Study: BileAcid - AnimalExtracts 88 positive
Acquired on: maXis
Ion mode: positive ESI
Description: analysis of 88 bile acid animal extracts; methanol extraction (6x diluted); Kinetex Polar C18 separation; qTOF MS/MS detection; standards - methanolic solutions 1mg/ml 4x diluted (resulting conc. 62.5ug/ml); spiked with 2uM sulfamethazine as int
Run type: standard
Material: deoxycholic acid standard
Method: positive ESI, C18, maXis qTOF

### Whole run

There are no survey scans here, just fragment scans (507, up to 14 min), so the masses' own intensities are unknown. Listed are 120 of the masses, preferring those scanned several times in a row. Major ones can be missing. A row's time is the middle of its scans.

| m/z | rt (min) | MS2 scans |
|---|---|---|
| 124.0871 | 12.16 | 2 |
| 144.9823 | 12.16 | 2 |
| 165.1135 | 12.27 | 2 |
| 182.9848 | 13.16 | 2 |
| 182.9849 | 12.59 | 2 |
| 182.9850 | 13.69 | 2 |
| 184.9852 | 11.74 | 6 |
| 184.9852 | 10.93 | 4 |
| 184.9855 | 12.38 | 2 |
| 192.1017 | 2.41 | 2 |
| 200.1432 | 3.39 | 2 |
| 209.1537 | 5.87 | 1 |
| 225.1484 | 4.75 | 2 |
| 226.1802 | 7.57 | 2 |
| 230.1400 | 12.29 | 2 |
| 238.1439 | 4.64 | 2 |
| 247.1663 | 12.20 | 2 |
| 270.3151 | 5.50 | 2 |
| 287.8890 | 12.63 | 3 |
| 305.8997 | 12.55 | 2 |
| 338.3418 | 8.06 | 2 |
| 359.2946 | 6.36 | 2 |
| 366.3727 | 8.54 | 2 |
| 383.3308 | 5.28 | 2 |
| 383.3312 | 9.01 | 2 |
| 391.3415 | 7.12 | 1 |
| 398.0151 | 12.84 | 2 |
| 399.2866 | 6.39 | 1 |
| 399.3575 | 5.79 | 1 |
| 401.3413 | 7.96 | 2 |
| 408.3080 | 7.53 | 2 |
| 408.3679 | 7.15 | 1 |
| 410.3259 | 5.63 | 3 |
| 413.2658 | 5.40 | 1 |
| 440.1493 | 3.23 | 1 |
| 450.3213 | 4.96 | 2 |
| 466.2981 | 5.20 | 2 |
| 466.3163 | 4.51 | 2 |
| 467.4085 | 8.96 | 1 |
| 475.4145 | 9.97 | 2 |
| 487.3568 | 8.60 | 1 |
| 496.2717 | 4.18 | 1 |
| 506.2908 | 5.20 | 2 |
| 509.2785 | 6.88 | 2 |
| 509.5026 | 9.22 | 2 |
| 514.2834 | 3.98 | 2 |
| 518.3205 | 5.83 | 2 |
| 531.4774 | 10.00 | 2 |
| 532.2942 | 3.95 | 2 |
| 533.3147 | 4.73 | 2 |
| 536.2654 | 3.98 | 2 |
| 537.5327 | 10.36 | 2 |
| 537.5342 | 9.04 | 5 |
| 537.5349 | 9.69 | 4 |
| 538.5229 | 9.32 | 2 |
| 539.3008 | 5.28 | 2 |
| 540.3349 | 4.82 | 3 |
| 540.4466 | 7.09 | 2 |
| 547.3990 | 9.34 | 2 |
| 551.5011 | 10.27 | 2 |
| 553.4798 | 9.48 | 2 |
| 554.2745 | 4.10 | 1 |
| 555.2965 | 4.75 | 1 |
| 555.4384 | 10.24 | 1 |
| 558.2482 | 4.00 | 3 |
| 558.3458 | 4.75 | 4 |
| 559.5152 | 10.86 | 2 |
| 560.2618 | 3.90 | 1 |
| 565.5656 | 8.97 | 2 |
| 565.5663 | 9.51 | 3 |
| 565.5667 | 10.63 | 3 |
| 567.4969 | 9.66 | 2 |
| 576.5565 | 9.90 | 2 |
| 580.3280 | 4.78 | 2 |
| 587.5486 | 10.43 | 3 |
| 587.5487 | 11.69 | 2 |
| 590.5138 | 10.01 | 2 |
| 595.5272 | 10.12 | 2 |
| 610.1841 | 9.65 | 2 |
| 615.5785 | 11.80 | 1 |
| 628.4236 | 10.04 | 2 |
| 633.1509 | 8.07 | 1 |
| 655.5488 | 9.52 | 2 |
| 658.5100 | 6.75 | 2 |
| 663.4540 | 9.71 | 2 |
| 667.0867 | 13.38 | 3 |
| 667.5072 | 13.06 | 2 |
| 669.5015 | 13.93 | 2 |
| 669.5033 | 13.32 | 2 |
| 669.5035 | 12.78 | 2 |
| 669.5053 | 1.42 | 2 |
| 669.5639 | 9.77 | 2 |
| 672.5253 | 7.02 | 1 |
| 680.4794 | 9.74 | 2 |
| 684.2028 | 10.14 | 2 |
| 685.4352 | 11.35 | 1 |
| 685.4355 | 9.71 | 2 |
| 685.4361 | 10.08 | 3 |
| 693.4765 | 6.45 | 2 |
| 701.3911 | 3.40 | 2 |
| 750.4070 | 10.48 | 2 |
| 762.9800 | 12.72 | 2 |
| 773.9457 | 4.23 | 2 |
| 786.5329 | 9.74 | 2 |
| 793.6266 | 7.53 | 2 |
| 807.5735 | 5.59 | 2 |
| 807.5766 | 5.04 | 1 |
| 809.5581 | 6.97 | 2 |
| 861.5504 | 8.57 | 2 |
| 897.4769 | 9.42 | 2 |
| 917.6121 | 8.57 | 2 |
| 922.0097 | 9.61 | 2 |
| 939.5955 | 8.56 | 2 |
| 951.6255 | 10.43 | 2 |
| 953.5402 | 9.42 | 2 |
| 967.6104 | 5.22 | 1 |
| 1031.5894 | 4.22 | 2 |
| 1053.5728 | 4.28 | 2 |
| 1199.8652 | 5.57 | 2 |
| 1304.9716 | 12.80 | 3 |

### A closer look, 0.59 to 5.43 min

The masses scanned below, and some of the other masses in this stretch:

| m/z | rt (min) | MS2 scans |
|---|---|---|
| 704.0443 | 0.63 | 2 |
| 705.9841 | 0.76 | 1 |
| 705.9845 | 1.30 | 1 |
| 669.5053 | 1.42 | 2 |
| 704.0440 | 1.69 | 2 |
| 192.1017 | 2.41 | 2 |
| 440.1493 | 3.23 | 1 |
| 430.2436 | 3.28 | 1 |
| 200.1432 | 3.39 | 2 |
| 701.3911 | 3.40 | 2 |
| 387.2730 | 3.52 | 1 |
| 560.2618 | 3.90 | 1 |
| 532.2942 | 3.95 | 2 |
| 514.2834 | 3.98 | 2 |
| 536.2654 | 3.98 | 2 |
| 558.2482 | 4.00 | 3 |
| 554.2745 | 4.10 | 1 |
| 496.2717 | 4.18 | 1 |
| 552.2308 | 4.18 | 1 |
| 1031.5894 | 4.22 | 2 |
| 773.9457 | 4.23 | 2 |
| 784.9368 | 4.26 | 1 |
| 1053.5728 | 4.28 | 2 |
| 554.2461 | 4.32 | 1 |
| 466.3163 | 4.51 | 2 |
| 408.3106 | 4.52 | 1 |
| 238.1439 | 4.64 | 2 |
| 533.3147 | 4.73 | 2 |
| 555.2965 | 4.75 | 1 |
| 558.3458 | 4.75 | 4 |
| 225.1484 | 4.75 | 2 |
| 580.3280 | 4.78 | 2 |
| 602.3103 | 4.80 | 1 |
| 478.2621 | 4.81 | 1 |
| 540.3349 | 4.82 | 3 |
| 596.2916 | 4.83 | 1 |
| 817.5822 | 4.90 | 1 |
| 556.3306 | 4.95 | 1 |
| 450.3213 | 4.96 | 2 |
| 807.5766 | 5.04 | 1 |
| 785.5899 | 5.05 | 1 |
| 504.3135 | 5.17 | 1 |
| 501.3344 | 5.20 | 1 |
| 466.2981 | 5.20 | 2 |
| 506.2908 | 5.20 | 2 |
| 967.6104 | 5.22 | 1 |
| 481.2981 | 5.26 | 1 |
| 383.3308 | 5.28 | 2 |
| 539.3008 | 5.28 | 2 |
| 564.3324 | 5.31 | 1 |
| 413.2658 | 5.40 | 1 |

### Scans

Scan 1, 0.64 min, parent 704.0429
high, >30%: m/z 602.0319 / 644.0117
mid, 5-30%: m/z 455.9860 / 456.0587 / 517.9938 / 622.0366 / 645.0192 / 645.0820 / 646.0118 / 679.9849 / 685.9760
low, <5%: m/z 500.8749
Best formula C19H21ClF3N3O20 as [M+H]+; not identified further.

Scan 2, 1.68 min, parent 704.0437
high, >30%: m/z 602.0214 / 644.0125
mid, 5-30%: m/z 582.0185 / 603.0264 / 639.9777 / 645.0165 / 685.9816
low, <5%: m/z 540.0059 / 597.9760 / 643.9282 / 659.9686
Formula C19H21ClF3N3O20 ([M+H]+), rings plus double bonds: 9. No structure assigned.

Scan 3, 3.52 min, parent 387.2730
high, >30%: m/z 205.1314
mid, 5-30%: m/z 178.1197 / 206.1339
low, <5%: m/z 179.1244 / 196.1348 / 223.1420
Assigned product ions: 205.1314 C10H18N2NaO+, 178.1197 C9H17NNaO+. Ion formula C20H36N4NaO2+; adduct and structure open. Estimated probability 0.98.

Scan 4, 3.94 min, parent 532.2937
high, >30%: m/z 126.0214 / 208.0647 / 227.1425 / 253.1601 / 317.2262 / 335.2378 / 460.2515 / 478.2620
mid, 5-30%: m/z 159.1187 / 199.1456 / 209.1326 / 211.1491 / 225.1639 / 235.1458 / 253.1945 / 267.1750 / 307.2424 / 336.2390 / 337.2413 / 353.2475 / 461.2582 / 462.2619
Ion C26H46NO8S+, likely [M+H]+ of C26H45NO8S; structure open. Estimated probability 0.97. Class: Steroids and steroid derivatives.
Possible structures for C26H45NO8S [M+H]+ (probability): 0.04 CC(CCC(=O)NCCS(=O)(=O)O)C1CCC2(O)C3C(O)CC4CC(O)CC(O)C4(C)C3CCC12C; 0.03 CC(CCC(=O)NCCS(=O)(=O)O)C1CCC2C3C(O)C(O)C4CC(O)CCC4(C)C3CC(O)C12C (in silico); 0.03 CC(CCC(=O)NCCS(=O)(=O)O)C1CCC2C3C(O)CC4CC(O)CC(O)C4(C)C3CC(O)C12C (in silico); 0.90 other

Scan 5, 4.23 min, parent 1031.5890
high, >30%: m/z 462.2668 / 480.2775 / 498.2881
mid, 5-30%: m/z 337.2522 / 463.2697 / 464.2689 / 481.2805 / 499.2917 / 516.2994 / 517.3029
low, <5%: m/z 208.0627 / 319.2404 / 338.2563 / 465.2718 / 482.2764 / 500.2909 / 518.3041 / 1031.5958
Fragments: 498.2881 C26H44NO6S+, 480.2775 C26H42NO5S+, 462.2668 C26H40NO4S+. Ion formula C52H91N2O14S2+; adduct and structure open. Estimated probability 1.00. Class: Steroids and steroid derivatives.

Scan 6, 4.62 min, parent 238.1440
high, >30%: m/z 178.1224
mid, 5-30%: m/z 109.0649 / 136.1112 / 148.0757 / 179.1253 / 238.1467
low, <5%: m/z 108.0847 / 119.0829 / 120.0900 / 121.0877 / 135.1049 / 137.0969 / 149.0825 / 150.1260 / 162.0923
Assigned product ions: 178.1224 C11H16NO+, 136.1112 C9H14N+. Ion C13H20NO3+, likely [M+H]+ of C13H19NO3; structure open. Estimated probability 0.86.

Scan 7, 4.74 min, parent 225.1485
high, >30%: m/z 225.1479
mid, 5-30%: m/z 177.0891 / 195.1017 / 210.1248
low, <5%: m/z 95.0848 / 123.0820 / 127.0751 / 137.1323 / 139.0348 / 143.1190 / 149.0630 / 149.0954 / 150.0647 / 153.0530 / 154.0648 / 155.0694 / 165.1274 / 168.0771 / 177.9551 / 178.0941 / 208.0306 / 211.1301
Ion C13H21O3+, likely [M+H]+ of C13H20O3; structure open. Estimated probability 0.94.

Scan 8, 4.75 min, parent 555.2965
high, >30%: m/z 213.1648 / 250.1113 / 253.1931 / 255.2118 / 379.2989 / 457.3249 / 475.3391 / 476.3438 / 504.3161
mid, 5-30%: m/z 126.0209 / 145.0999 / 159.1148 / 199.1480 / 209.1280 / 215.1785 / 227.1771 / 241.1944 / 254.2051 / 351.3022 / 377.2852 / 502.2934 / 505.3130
Fragment formulas: 475.3391 C27H48NaO5+, 379.2989 C22H44NaOS+, 377.2852 C22H42NaOS+. Ion C27H48NaO8S+, likely [M+Na]+ of C27H48O8S; structure open.

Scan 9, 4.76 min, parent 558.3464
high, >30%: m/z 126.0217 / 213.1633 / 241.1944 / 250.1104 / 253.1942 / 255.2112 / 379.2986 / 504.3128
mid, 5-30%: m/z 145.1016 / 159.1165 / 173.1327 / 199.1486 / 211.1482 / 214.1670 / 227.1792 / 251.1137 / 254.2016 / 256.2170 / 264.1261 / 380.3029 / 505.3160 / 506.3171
[M+H]+ of C29H51NO7S; a weak lead is CC(CCCC(C)C1CCC2C3C(O)CC4CC(O)CCC4(C)C3CC(O)C12C)C(=O)NCCS(=O)(=O)O or something close to it. Estimated probability 0.52.
Possible structures for C29H51NO7S [M+H]+ (probability): 0.27 CC(CCCC(C)C1CCC2C3C(O)CC4CC(O)CCC4(C)C3CC(O)C12C)C(=O)NCCS(=O)(=O)O; 0.06 CC(CCCC(C)C1C(O)CC2C3C(O)CC4CC(O)CCC4(C)C3CCC21C)C(=O)NCCS(=O)(=O)O (in silico); 0.05 CC(CCCC(C)C1CCC2C3C(O)CC4CC(O)CC(O)C4(C)C3CCC12C)C(=O)NCCS(=O)(=O)O; 0.62 other

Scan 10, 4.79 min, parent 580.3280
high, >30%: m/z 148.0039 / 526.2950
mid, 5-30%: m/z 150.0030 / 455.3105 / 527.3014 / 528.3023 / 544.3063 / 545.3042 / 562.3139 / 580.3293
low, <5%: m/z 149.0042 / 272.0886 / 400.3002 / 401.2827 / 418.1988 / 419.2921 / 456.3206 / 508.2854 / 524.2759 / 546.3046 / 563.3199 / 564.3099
Elutes with scan 9, and together they fit one molecule, C29H51NO7S, as [M+H]+ there and [M+Na]+ here. The ion is then C29H51NNaO7S+.

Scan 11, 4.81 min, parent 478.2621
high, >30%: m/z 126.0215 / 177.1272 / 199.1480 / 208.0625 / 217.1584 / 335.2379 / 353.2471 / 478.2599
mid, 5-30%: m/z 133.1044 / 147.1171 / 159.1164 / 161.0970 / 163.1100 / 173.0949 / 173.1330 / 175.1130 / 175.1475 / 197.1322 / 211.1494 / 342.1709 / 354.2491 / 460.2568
Ion C26H40NO5S+, likely [M+H]+ of C26H39NO5S; structure open. Estimated probability 0.91. Class: Steroids and steroid derivatives.
Possible structures (probability): 0.17 CC(CCC(=O)NCCS(=O)(=O)O)C1CCC2C3C=CC4=CC(=O)CCC4(C)C3CCC12C as [M+H]+ (in silico); 0.06 CC(CCC(=O)NCCS(=O)(=O)O)C1CCC2C3C(O)CC4=CC(=O)CCC4(C)C3CCC12C as [M+H-H2O]+; 0.77 other

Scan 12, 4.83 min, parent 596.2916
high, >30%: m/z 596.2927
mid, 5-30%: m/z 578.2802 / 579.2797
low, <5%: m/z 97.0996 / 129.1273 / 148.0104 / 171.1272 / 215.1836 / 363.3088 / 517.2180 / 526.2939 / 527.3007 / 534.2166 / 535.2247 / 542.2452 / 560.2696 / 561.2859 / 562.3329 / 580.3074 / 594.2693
Mass differences fit H2O to 578.2802, 2 H2O to 560.2696. Fragments with one fitting formula: 129.1273 C8H17O+.

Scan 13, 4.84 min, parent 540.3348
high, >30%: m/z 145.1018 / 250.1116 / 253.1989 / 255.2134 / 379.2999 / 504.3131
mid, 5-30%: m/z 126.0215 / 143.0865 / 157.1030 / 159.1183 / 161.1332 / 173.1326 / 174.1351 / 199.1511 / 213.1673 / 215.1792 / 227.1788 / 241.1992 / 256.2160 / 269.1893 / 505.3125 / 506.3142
Appears at about the same time as scan 9, and together they fit one molecule, C29H51NO7S, as [M+H]+ there and [M+H-H2O]+ here. The ion is then C29H50NO6S+.
Possible structures for C29H51NO7S [M+H-H2O]+ (probability): 0.26 CC(CCCC(C)C1CCC2C3C(O)CC4CC(O)CCC4(C)C3CC(O)C12C)C(=O)NCCS(=O)(=O)O; 0.74 other

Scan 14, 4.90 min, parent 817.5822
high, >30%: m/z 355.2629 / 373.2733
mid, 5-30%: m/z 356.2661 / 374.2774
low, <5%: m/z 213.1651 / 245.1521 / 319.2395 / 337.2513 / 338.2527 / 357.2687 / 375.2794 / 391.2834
Assigned ions: 373.2733 C24H37O3+, 355.2629 C24H35O2+. Ion formula C48H81O10+; adduct and structure open. Estimated probability 1.00.

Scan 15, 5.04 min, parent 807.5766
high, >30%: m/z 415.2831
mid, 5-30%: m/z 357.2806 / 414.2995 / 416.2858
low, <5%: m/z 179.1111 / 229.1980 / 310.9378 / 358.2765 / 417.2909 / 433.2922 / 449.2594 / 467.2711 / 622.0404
Ion formula C48H80NaO8+; adduct and structure open. This ion alone may not settle the call. Estimated probability 0.91.

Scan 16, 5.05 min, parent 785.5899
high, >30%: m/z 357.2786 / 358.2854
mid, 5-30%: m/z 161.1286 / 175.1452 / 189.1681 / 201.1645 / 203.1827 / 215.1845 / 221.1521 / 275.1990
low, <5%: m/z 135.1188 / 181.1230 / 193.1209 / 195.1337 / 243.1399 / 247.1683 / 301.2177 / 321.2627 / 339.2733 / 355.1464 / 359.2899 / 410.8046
Ion formula C48H81O8+; adduct and structure open. Estimated probability 1.00.

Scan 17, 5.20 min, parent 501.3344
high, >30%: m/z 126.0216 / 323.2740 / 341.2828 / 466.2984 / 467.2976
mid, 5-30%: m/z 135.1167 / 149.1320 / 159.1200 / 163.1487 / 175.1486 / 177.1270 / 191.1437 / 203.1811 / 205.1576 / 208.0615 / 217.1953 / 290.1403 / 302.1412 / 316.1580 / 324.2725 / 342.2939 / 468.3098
Taurolithocholic acid, CC(CCC(=O)NCCS(=O)(=O)O)C1CCC2C3CCC4CC(O)CCC4(C)C3CCC12C or a close isomer (C26H45NO5S, [M+NH4]+). Estimated probability 0.91. Class: Steroids and steroid derivatives.
Possible structures for C26H45NO5S [M+NH4]+ (probability): 0.41 Taurolithocholic acid, CC(CCC(=O)NCCS(=O)(=O)O)C1CCC2C3CCC4CC(O)CCC4(C)C3CCC12C; 0.03 CC(CCC(=O)NCCS(=O)(=O)O)C1CCC2C3CCC4CC(O)CCC4(C)C3CC(C)C12; 0.56 other

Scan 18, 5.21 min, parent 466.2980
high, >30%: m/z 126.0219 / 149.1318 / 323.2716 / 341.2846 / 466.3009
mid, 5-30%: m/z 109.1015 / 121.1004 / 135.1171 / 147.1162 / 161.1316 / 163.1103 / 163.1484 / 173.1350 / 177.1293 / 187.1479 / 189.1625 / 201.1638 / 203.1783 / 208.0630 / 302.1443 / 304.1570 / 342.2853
Comes out with scan 17, and the two masses fit one molecule, C26H45NO5S, as [M+NH4]+ there and [M+H-H2O]+ here. The ion is then C26H44NO4S+.

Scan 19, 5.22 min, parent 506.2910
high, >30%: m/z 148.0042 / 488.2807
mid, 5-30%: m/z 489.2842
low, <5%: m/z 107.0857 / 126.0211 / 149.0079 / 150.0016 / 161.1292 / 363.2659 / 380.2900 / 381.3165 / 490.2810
Appears at about the same time as scan 17, and together they fit one molecule, C26H45NO5S, as [M+NH4]+ there and [M+Na]+ here. The ion is then C26H45NNaO5S+.
Possible structures for C26H45NO5S [M+Na]+ (probability): 0.08 CC(CCC(=O)NCCS(=O)(=O)O)C1CCC2C3C(O)CC4CCCCC4(C)C3CCC12C; 0.04 CC(CCC(=O)NCCS(=O)(=O)O)C1CCC2C3CCC4CC(O)CCC4(C)C3CC(C)C12; 0.88 other

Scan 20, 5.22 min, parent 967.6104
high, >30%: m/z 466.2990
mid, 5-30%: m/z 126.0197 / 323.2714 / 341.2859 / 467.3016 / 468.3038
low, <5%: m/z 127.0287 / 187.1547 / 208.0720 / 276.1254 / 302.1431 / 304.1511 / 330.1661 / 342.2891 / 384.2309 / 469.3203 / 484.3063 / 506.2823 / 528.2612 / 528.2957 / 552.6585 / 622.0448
Elutes with scan 17, and together they fit one molecule, C26H45NO5S, as [M+NH4]+ there and [2M+H]+ here. So this ion is probably C52H91N2O10S2+.

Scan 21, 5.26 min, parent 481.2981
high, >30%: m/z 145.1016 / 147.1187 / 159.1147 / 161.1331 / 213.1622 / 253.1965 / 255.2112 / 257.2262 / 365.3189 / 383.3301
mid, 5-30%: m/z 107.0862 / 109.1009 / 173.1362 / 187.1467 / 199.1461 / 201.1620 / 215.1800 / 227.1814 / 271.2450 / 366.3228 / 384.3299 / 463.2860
Ion formula probably C27H45O5S+. A better scan would help confirm this.

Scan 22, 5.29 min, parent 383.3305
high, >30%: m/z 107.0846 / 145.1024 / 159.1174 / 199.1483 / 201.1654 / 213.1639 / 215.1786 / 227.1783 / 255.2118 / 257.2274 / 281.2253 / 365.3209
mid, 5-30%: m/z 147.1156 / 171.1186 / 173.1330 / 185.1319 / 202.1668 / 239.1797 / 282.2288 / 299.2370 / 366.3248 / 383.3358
Ion formula C27H43O+; adduct and structure open. Estimated probability 1.00. Class: Steroids and steroid derivatives.
Possible structures (probability): 0.07 7-dehydrodesmosterol, CC(C)=CCCC(C)C1CCC2C3=CC=C4CC(O)CCC4(C)C3CCC21C as [M+H]+; 0.05 CC(C)=CCCC(C)C1CCC2C3C(O)CC4CC(O)CCC4(C)C3CC(O)C12C as [M+H-2H2O]+; 0.88 other

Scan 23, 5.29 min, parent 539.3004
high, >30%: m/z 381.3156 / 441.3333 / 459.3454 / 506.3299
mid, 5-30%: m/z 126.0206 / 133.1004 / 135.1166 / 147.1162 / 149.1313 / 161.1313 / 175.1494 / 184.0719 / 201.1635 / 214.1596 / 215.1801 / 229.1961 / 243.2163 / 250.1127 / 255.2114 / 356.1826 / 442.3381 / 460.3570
Assigned product ions: 459.3454 C27H48NaO4+, 441.3333 C27H46NaO3+. Ion C27H48NaO7S+, likely [M+Na]+ of C27H48O7S; structure open. Estimated probability 0.87. Class: Steroids and steroid derivatives.

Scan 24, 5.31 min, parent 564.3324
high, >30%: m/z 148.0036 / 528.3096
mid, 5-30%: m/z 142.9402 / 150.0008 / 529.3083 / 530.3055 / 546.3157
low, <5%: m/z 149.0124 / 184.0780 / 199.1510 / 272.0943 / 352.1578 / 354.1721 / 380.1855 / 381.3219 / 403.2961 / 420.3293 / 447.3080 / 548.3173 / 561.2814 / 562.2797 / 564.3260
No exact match. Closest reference: Taurodeoxycholic acid, CC(CCC(=O)NCCS(=O)(=O)O)C1CCC2C3CCC4CC(O)CCC4(C)C3CC(O)C12C ([M+Na]+ 522.2860), shifted by +42.0470 (+C3H6). 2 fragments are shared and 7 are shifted. Likely C29H51NO6S, observed as [M+Na]+. The scaffold is a hypothesis.

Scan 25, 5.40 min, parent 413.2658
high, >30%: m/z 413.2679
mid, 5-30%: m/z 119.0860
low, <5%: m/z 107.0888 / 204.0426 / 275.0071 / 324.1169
Ion formula probably C24H38NaO4+. Estimated probability 0.55.

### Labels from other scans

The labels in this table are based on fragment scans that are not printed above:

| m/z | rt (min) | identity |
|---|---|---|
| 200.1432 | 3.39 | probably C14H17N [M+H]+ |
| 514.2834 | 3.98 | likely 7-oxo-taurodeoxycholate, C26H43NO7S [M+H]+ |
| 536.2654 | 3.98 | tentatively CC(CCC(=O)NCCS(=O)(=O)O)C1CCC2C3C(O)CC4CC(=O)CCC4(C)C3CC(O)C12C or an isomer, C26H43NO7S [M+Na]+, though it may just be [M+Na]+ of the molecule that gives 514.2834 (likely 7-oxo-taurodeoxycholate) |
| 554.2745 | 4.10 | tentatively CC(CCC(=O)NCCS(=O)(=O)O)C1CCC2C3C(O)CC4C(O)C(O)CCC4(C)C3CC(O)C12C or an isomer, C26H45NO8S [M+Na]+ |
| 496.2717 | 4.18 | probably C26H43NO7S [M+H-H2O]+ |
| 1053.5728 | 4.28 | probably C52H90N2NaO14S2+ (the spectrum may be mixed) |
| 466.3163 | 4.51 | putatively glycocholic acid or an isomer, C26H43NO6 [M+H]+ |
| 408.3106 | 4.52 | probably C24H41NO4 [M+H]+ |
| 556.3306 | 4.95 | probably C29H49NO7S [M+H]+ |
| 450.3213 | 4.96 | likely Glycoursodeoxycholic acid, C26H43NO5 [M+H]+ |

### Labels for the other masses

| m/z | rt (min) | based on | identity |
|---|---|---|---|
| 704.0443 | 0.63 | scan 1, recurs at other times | probably C19H21ClF3N3O20 [M+H]+ (perhaps background, or a peak's tail) |
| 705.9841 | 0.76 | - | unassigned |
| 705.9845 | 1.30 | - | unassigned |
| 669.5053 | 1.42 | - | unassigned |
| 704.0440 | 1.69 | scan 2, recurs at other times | probably C19H21ClF3N3O20 [M+H]+ (perhaps background, or a peak's tail) |
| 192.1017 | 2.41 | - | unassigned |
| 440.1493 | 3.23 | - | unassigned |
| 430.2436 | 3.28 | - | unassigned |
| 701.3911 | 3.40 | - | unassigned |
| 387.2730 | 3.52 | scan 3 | C20H36N4NaO2+ |
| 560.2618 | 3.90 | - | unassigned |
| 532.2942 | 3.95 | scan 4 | probably C26H45NO8S [M+H]+ |
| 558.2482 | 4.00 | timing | probably [M+2Na-H]+ of the molecule that gives 514.2834 (likely 7-oxo-taurodeoxycholate) |
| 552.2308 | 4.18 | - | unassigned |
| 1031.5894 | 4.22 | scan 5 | C52H91N2O14S2+ |
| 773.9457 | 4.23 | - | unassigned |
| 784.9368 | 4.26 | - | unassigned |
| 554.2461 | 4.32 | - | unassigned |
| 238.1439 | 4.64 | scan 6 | probably C13H19NO3 [M+H]+ |
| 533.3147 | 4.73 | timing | probably [M+H]+ of the molecule that gives 555.2965 (C27H48O8S) |
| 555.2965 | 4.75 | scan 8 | probably C27H48O8S [M+Na]+ |
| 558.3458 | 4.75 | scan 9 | tentatively CC(CCCC(C)C1CCC2C3C(O)CC4CC(O)CCC4(C)C3CC(O)C12C)C(=O)NCCS(=O)(=O)O or an isomer, C29H51NO7S [M+H]+ |
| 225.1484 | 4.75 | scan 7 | probably C13H20O3 [M+H]+ |
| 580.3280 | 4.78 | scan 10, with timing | probably [M+Na]+ of the molecule that gives 558.3458 (C29H51NO7S) |
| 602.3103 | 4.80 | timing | probably [M+2Na-H]+ of the molecule that gives 558.3458 (C29H51NO7S) |
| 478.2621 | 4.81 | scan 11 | probably C26H39NO5S [M+H]+ |
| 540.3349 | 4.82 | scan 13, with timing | probably [M+H-H2O]+ of the molecule that gives 558.3458 (C29H51NO7S) |
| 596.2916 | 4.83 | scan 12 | unassigned |
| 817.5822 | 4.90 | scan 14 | C48H81O10+ |
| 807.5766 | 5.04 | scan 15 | probably C48H80NaO8+ |
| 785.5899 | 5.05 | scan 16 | C48H81O8+ |
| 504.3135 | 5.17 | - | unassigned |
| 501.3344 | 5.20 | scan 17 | Taurolithocholic acid or an isomer, C26H45NO5S [M+NH4]+ |
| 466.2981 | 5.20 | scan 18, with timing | probably [M+H-H2O]+ of the molecule that gives 501.3344 (Taurolithocholic acid or an isomer) |
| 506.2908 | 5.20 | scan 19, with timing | probably [M+Na]+ of the molecule that gives 501.3344 (Taurolithocholic acid or an isomer) |
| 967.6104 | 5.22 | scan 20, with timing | probably [2M+H]+ of the molecule that gives 501.3344 (Taurolithocholic acid or an isomer) |
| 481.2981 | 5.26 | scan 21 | tentatively C27H45O5S+ |
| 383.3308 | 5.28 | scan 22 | C27H43O+ |
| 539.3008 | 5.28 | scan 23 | probably C27H48O7S [M+Na]+ |
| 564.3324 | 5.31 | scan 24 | probably C29H51NO6S [M+Na]+ |
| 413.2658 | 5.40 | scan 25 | tentatively C24H38NaO4+ |

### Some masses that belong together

- At 3.98 min, 2 masses probably come from one molecule, likely 7-oxo-taurodeoxycholate (C26H43NO7S): 514.2834 [M+H]+ and 558.2482 [M+2Na-H]+.
- At 4.75 min, 2 masses probably come from one molecule, C27H48O8S: 555.2965 [M+Na]+ and 533.3147 [M+H]+.
- At 4.75 min, 4 masses probably come from one molecule, tentatively CC(CCCC(C)C1CCC2C3C(O)CC4CC(O)CCC4(C)C3CC(O)C12C)C(=O)NCCS(=O)(=O)O or an isomer (C29H51NO7S): 558.3458 [M+H]+, 580.3280 [M+Na]+, 540.3349 [M+H-H2O]+ and 602.3103 [M+2Na-H]+.
- At 5.20 min, 4 masses probably come from one molecule, Taurolithocholic acid or an isomer (C26H45NO5S): 501.3344 [M+NH4]+, 506.2908 [M+Na]+, 466.2981 [M+H-H2O]+ and 967.6104 [2M+H]+.